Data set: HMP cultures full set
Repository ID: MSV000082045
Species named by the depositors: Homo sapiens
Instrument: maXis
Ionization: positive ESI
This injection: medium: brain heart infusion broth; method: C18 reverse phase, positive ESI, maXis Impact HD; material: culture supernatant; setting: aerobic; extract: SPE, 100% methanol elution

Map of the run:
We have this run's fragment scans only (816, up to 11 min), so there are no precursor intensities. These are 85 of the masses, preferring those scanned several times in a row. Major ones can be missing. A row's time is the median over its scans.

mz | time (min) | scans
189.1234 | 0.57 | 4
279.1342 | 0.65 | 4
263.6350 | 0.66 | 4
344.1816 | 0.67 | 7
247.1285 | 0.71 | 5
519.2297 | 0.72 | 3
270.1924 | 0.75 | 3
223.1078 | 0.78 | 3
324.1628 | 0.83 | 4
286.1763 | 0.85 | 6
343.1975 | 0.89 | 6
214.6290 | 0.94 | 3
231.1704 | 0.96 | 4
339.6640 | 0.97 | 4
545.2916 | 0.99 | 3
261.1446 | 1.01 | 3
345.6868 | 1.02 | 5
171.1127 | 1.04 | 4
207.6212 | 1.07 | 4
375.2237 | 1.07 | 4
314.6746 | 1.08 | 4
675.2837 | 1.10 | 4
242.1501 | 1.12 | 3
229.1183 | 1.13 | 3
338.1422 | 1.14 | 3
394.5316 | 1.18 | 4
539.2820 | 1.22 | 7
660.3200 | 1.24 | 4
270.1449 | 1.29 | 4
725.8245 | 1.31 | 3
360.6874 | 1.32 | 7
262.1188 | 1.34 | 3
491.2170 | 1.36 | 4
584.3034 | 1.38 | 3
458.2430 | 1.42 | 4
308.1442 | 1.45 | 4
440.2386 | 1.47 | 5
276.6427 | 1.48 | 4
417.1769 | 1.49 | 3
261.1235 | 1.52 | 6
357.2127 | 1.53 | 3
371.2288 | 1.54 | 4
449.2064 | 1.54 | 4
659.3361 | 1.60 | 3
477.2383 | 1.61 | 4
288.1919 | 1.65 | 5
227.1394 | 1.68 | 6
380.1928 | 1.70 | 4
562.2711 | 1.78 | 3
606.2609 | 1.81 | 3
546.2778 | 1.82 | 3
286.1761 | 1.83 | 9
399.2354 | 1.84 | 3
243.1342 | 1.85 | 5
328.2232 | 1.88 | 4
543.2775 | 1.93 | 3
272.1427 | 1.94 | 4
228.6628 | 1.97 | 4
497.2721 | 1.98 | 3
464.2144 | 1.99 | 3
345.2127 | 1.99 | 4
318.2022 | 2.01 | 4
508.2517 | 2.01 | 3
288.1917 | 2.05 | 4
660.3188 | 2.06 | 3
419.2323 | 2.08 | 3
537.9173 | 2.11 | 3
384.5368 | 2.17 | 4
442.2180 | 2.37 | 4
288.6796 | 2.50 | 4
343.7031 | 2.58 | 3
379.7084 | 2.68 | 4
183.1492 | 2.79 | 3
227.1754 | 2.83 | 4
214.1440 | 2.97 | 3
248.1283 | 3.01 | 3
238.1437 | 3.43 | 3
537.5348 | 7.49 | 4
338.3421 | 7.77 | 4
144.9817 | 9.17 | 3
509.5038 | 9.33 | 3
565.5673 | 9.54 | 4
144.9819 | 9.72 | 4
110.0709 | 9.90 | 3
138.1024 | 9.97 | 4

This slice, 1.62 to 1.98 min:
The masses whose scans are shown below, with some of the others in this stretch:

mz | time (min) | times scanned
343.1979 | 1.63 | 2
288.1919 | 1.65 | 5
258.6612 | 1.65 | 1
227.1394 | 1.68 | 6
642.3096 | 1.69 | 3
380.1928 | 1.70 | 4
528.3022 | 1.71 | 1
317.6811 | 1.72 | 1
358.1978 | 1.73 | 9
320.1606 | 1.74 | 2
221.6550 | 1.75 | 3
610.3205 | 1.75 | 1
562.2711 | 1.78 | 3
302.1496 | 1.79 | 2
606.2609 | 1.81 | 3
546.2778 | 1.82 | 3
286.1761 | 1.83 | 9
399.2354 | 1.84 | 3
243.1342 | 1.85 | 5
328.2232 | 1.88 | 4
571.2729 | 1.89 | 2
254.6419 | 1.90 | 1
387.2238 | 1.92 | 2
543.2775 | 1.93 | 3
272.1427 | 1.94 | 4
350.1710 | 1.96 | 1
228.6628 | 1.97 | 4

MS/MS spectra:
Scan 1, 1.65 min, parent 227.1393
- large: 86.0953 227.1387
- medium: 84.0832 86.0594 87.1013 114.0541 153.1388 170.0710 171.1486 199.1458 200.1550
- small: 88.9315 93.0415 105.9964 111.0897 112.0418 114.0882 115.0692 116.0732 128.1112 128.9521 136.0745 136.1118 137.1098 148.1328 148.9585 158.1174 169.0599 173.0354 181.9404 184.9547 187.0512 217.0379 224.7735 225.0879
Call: Ion formula C11H19N2O3+; adduct and structure open. A better scan would help confirm this.

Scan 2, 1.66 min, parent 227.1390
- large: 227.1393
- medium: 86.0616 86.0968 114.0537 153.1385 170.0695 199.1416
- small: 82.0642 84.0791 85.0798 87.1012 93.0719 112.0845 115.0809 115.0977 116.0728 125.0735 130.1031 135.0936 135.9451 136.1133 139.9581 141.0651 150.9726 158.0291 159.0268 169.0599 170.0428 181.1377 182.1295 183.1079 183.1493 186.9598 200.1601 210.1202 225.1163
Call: Ion formula C11H19N2O3+; adduct and structure open. A better scan would help confirm this.

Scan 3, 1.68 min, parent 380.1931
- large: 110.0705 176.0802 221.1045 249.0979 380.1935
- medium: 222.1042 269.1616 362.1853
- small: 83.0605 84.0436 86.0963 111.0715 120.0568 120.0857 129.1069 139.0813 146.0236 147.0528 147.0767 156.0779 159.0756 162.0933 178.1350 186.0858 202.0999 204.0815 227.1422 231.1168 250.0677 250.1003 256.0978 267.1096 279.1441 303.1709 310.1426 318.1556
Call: Ion formula probably C17H26N5O5+.
Annotated peaks: 84.0436 C4H6NO+; 86.0963 C5H12N+; 110.0705 C5H8N3+; 147.0767 C5H11N2O3+; 176.0802 C9H10N3O+; 204.0815 C15H10N+; 221.1045 C12H15NO3+•; 249.0979 C11H13N4O3+; 380.1935 C17H26N5O5+ (precursor)

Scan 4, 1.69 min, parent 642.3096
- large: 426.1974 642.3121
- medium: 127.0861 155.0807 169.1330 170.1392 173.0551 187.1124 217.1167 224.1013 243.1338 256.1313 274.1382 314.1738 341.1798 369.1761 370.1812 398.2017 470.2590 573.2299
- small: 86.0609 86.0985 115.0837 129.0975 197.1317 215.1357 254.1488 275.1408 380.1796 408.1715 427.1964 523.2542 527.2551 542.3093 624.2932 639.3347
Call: Likely formula C27H43N7O11 ([M+H]+, ion C27H44N7O11+).
Annotated peaks: 86.0609 C4H8NO+; 127.0861 C6H11N2O+; 155.0807 C7H11N2O2+; 169.1330 C9H17N2O+; 173.0551 C6H9N2O4+; 187.1124 C13H15O+; 197.1317 C15H17+; 217.1167 C9H17N2O4+; 224.1013 C10H14N3O3+; 254.1488 C12H20N3O3+; 380.1796 C18H26N3O6+; 408.1715 C14H26N5O9+; 427.1964 C21H31O9+; 624.2932 C27H42N7O10+ (H2O lost); 642.3121 C27H44N7O11+ (precursor)

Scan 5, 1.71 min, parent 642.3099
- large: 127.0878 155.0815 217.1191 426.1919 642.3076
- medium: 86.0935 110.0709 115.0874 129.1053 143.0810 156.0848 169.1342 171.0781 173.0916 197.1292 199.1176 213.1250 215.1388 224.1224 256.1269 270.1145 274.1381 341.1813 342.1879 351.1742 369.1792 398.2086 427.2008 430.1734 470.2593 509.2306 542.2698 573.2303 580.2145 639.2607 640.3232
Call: Likely formula C27H43N7O11 ([M+H]+, ion C27H44N7O11+). A better scan would help confirm this.
Annotated peaks: 110.0709 C5H8N3+; 115.0874 C5H11N2O+; 143.0810 C6H11N2O2+; 155.0815 C7H11N2O2+; 169.1342 C9H17N2O+; 171.0781 C10H9N3+•; 173.0916 C7H13N2O3+; 197.1292 C10H17N2O2+; 199.1176 C8H15N4O2+; 213.1250 C13H15N3+•; 215.1388 C10H19N2O3+; 224.1224 C7H18N3O5+; 274.1381 C11H20N3O5+; 369.1792 C21H25N2O4+; 427.2008 C15H31N4O10+; 642.3076 C27H44N7O11+ (precursor)

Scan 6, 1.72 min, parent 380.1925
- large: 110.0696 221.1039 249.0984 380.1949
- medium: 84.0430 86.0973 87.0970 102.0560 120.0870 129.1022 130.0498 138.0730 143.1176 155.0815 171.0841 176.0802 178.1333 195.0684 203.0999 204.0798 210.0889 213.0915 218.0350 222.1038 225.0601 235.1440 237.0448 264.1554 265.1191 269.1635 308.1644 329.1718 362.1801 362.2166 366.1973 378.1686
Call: Ion formula C17H26N5O5+; adduct and structure open.
Annotated peaks: 86.0973 C5H12N+; 129.1022 C6H13N2O+; 130.0498 C5H8NO3+; 143.1176 C7H15N2O+; 155.0815 C7H11N2O2+; 176.0802 C9H10N3O+; 178.1333 C10H16N3+; 195.0684 C13H9NO+•; 204.0798 C15H10N+; 210.0889 C11H14O4+•; 213.0915 C14H13O2+; 225.0601 C8H9N4O4+; 235.1440 C13H19N2O2+; 249.0984 C11H13N4O3+; 264.1554 C10H22N3O5+; 265.1191 C13H17N2O4+; 362.1801 C17H24N5O4+ (H2O lost); 380.1949 C17H26N5O5+ (precursor)

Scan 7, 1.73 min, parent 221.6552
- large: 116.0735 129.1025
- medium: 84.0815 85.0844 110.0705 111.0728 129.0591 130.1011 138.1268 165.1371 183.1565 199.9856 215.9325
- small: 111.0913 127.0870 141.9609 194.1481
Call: Unknown.

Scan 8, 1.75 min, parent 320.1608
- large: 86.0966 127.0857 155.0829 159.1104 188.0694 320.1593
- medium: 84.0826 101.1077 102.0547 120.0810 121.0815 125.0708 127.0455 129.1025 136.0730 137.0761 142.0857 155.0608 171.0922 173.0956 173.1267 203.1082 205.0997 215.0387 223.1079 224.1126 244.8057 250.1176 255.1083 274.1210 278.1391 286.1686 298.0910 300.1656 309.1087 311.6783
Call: Likely formula C16H21N3O4 ([M+H]+, ion C16H22N3O4+). A better scan would help confirm this.
Possible structures for C16H21N3O4 [M+H]+ (probability): 10% Phe-Pro-Gly, NC(Cc1ccccc1)C(=O)N1CCCC1C(=O)NCC(=O)O; 90% something else
Annotated peaks: 86.0966 C5H12N+; 101.1077 C5H13N2+; 102.0547 C4H8NO2+; 125.0708 C6H9N2O+; 127.0857 C6H11N2O+; 129.1025 C6H13N2O+; 142.0857 C7H12NO2+; 155.0608 C10H7N2+; 171.0922 C11H11N2+; 173.0956 C12H13O+; 173.1267 C8H17N2O2+; 188.0694 C11H10NO2+; 223.1079 C11H15N2O3+ (C5H7NO lost); 250.1176 C12H16N3O3+ (C4H6O lost); 278.1391 C15H20NO4+ (CH2N2 lost); 320.1593 C16H22N3O4+ (precursor)

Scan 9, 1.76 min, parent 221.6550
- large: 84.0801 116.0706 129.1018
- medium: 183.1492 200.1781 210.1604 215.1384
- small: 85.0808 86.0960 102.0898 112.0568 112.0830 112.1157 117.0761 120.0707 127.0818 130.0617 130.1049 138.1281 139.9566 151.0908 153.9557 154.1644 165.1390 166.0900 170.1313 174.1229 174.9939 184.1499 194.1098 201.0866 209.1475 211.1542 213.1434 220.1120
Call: Unknown.

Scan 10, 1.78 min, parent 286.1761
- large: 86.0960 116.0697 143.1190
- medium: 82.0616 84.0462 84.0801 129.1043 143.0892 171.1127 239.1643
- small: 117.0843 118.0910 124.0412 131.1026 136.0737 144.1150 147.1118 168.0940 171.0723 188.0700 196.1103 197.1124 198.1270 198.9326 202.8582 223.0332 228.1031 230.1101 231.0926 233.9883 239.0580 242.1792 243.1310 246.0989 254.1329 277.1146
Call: Likely formula C13H23N3O4 ([M+H]+, ion C13H24N3O4+). A better scan would help confirm this.
Possible structures for C13H23N3O4 [M+H]+ (probability): 11% Ile-Gly-Pro, CCC(C)C(N)C(=O)NCC(=O)N1CCCC1C(=O)O; 10% Gly-Ile-Pro, CCC(C)C(NC(=O)CN)C(=O)N1CCCC1C(=O)O; 8% Gly-Leu-Pro, CC(C)CC(NC(=O)CN)C(=O)N1CCCC1C(=O)O; 6% Ala-Val-Pro, CC(N)C(=O)NC(C(=O)N1CCCC1C(=O)O)C(C)C; 6% CC(C)CC(N)C(=O)NCC(=O)N1CCCC1C(=O)O; 59% something else
Annotated peaks: 84.0801 C5H10N+; 86.0960 C5H12N+; 116.0697 C5H10NO2+; 171.1127 C8H15N2O2+

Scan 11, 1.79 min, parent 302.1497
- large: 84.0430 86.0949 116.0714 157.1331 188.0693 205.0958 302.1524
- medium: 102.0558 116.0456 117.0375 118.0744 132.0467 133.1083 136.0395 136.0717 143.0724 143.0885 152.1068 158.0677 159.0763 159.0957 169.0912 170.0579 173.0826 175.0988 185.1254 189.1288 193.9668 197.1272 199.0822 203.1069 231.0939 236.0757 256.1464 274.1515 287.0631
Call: Small ions: 116.0714 C5H10NO2+, 102.0558 C4H8NO2+.

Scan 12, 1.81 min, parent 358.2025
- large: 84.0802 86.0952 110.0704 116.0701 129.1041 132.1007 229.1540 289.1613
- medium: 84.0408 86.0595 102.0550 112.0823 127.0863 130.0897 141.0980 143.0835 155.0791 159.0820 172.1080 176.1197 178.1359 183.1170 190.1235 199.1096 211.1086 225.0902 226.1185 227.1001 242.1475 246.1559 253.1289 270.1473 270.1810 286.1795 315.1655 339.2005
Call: Small ions: 116.0701 C5H10NO2+, 102.0550 C4H8NO2+, 86.0952 C5H12N+, 86.0595 C4H8NO+, 84.0802 C5H10N+. Often a marker: 86.0952 (leucine or isoleucine immonium), 84.0802 (lysine or pipecolate immonium); isomers are possible.

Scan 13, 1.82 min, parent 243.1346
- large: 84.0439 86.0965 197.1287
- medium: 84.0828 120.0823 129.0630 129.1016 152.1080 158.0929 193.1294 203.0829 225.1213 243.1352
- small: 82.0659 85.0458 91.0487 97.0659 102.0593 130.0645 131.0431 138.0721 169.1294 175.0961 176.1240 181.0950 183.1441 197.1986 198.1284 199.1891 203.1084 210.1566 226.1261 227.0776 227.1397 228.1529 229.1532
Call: Likely formula C11H18N2O4 ([M+H]+, ion C11H19N2O4+).
Possible structures for C11H18N2O4 [M+H]+ (probability): 7% 3-(5-butan-2-yl-3,6-dioxopiperazin-2-yl)propanoic acid, CCC(C)C1NC(=O)C(CCC(=O)O)NC1=O; 6% PyroglutamylIsoleucine, CCC(C)C(NC(=O)C1CCC(=O)N1)C(=O)O; 5% Pyroglutamylleucine, CC(C)CC(NC(=O)C1CCC(=O)N1)C(=O)O; 82% something else
Annotated peaks: 82.0659 C5H8N+; 84.0439 C4H6NO+; 86.0965 C5H12N+; 129.1016 C6H13N2O+; 197.1287 C10H17N2O2+ (CH2O2 lost); 225.1213 C11H17N2O3+ (H2O lost); 243.1352 C11H19N2O4+ (precursor)

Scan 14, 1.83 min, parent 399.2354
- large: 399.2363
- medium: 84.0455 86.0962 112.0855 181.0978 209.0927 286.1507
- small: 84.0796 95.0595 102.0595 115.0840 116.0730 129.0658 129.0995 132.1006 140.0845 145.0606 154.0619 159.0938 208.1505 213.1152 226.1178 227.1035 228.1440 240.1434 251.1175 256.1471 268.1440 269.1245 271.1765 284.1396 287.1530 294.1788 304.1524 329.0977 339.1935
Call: Likely formula C17H30N6O5 ([M+H]+, ion C17H31N6O5+).
Annotated peaks: 84.0796 C5H10N+; 86.0962 C5H12N+; 95.0595 C5H7N2+; 112.0855 C5H10N3+; 129.0658 C5H9N2O2+; 132.1006 C6H14NO2+; 145.0606 C5H9N2O3+; 181.0978 C9H13N2O2+; 209.0927 C10H13N2O3+; 226.1178 C10H16N3O3+; 227.1035 C10H15N2O4+; 228.1440 C9H18N5O2+; 240.1434 C10H18N5O2+; 268.1440 C16H18N3O+; 269.1245 C11H17N4O4+; 271.1765 C12H23N4O3+; 284.1396 C16H18N3O2+; 286.1507 C11H20N5O4+; 399.2363 C17H31N6O5+ (precursor)

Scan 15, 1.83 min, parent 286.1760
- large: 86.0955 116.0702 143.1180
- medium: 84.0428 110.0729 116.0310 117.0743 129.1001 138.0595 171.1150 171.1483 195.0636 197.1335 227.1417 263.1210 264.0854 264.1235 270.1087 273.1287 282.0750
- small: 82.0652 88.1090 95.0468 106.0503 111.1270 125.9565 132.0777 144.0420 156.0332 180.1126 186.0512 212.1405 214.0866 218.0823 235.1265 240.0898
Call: Likely formula C13H23N3O4 ([M+H]+, ion C13H24N3O4+). A better scan would help confirm this.
Possible structures for C13H23N3O4 [M+H]+ (probability): 16% CC(C)CC(N)C(=O)NCC(=O)N1CCCC1C(=O)O; 11% Ile-Gly-Pro, CCC(C)C(N)C(=O)NCC(=O)N1CCCC1C(=O)O; 10% Gly-Leu-Pro, CC(C)CC(NC(=O)CN)C(=O)N1CCCC1C(=O)O; 6% Gly-Ile-Pro, CCC(C)C(NC(=O)CN)C(=O)N1CCCC1C(=O)O; 57% something else
Annotated peaks: 82.0652 C5H8N+; 86.0955 C5H12N+; 106.0503 C3H8NO3+; 116.0702 C5H10NO2+; 143.1180 C7H15N2O+; 171.1483 C9H19N2O+; 180.1126 C9H14N3O+; 186.0512 C6H8N3O4+

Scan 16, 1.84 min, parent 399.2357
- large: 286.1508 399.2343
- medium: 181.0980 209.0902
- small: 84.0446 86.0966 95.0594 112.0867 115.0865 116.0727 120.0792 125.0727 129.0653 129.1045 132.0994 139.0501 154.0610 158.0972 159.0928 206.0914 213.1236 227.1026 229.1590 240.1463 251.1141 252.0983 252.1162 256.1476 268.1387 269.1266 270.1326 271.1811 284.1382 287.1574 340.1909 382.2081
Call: Likely formula C17H30N6O5 ([M+H]+, ion C17H31N6O5+).
Annotated peaks: 84.0446 C4H6NO+; 86.0966 C5H12N+; 95.0594 C5H7N2+; 112.0867 C5H10N3+; 115.0865 C5H11N2O+; 129.0653 C5H9N2O2+; 158.0972 C11H12N+; 181.0980 C9H13N2O2+; 206.0914 C10H12N3O2+; 227.1026 C10H15N2O4+; 251.1141 C11H15N4O3+; 252.0983 C11H14N3O4+; 268.1387 C11H18N5O3+; 284.1382 C16H18N3O2+; 286.1508 C11H20N5O4+; 399.2343 C17H31N6O5+ (precursor)

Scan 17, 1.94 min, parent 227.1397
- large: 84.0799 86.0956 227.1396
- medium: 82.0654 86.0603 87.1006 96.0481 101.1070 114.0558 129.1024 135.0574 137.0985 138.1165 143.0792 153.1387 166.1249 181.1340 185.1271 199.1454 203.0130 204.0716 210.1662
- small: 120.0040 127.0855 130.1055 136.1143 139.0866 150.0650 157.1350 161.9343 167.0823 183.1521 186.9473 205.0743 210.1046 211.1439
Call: Ion formula probably C11H19N2O3+. Likely class: Carboxylic acids and derivatives. Possibly formed in the source.
Annotated peaks: 82.0654 C5H8N+; 84.0799 C5H10N+; 86.0603 C4H8NO+; 86.0956 C5H12N+; 101.1070 C5H13N2+; 114.0558 C5H8NO2+; 127.0855 C6H11N2O+; 129.1024 C6H13N2O+ (C5H6O2 lost); 139.0866 C7H11N2O+ (C4H8O2 lost); 153.1387 C9H17N2+ (C2H2O3 lost); 167.0823 C8H11N2O2+ (C3H8O lost); 181.1340 C10H17N2O+ (CH2O2 lost); 185.1271 C9H17N2O2+ (C2H2O lost); 227.1396 C11H19N2O3+ (precursor)

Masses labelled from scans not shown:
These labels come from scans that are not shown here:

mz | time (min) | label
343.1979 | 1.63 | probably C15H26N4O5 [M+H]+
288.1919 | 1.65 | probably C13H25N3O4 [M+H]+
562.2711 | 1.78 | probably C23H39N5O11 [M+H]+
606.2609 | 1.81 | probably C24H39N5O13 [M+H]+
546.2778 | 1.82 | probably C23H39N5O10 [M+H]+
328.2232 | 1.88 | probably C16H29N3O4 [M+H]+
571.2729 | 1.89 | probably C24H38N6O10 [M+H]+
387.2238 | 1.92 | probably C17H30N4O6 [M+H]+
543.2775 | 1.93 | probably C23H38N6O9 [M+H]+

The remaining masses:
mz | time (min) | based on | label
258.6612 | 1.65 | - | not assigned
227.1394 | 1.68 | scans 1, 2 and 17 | probably C11H19N2O3+
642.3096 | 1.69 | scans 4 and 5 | probably C27H43N7O11 [M+H]+
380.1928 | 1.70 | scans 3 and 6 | tentatively C17H26N5O5+
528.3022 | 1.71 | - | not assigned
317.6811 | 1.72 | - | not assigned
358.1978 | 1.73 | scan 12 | not assigned
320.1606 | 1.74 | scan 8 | probably C16H21N3O4 [M+H]+
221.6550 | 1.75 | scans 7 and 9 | not assigned
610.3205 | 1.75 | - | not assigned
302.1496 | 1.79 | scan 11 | not assigned
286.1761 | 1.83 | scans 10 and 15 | probably C13H23N3O4 [M+H]+
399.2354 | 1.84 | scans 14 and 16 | probably C17H30N6O5 [M+H]+
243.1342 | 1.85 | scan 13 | probably C11H18N2O4 [M+H]+
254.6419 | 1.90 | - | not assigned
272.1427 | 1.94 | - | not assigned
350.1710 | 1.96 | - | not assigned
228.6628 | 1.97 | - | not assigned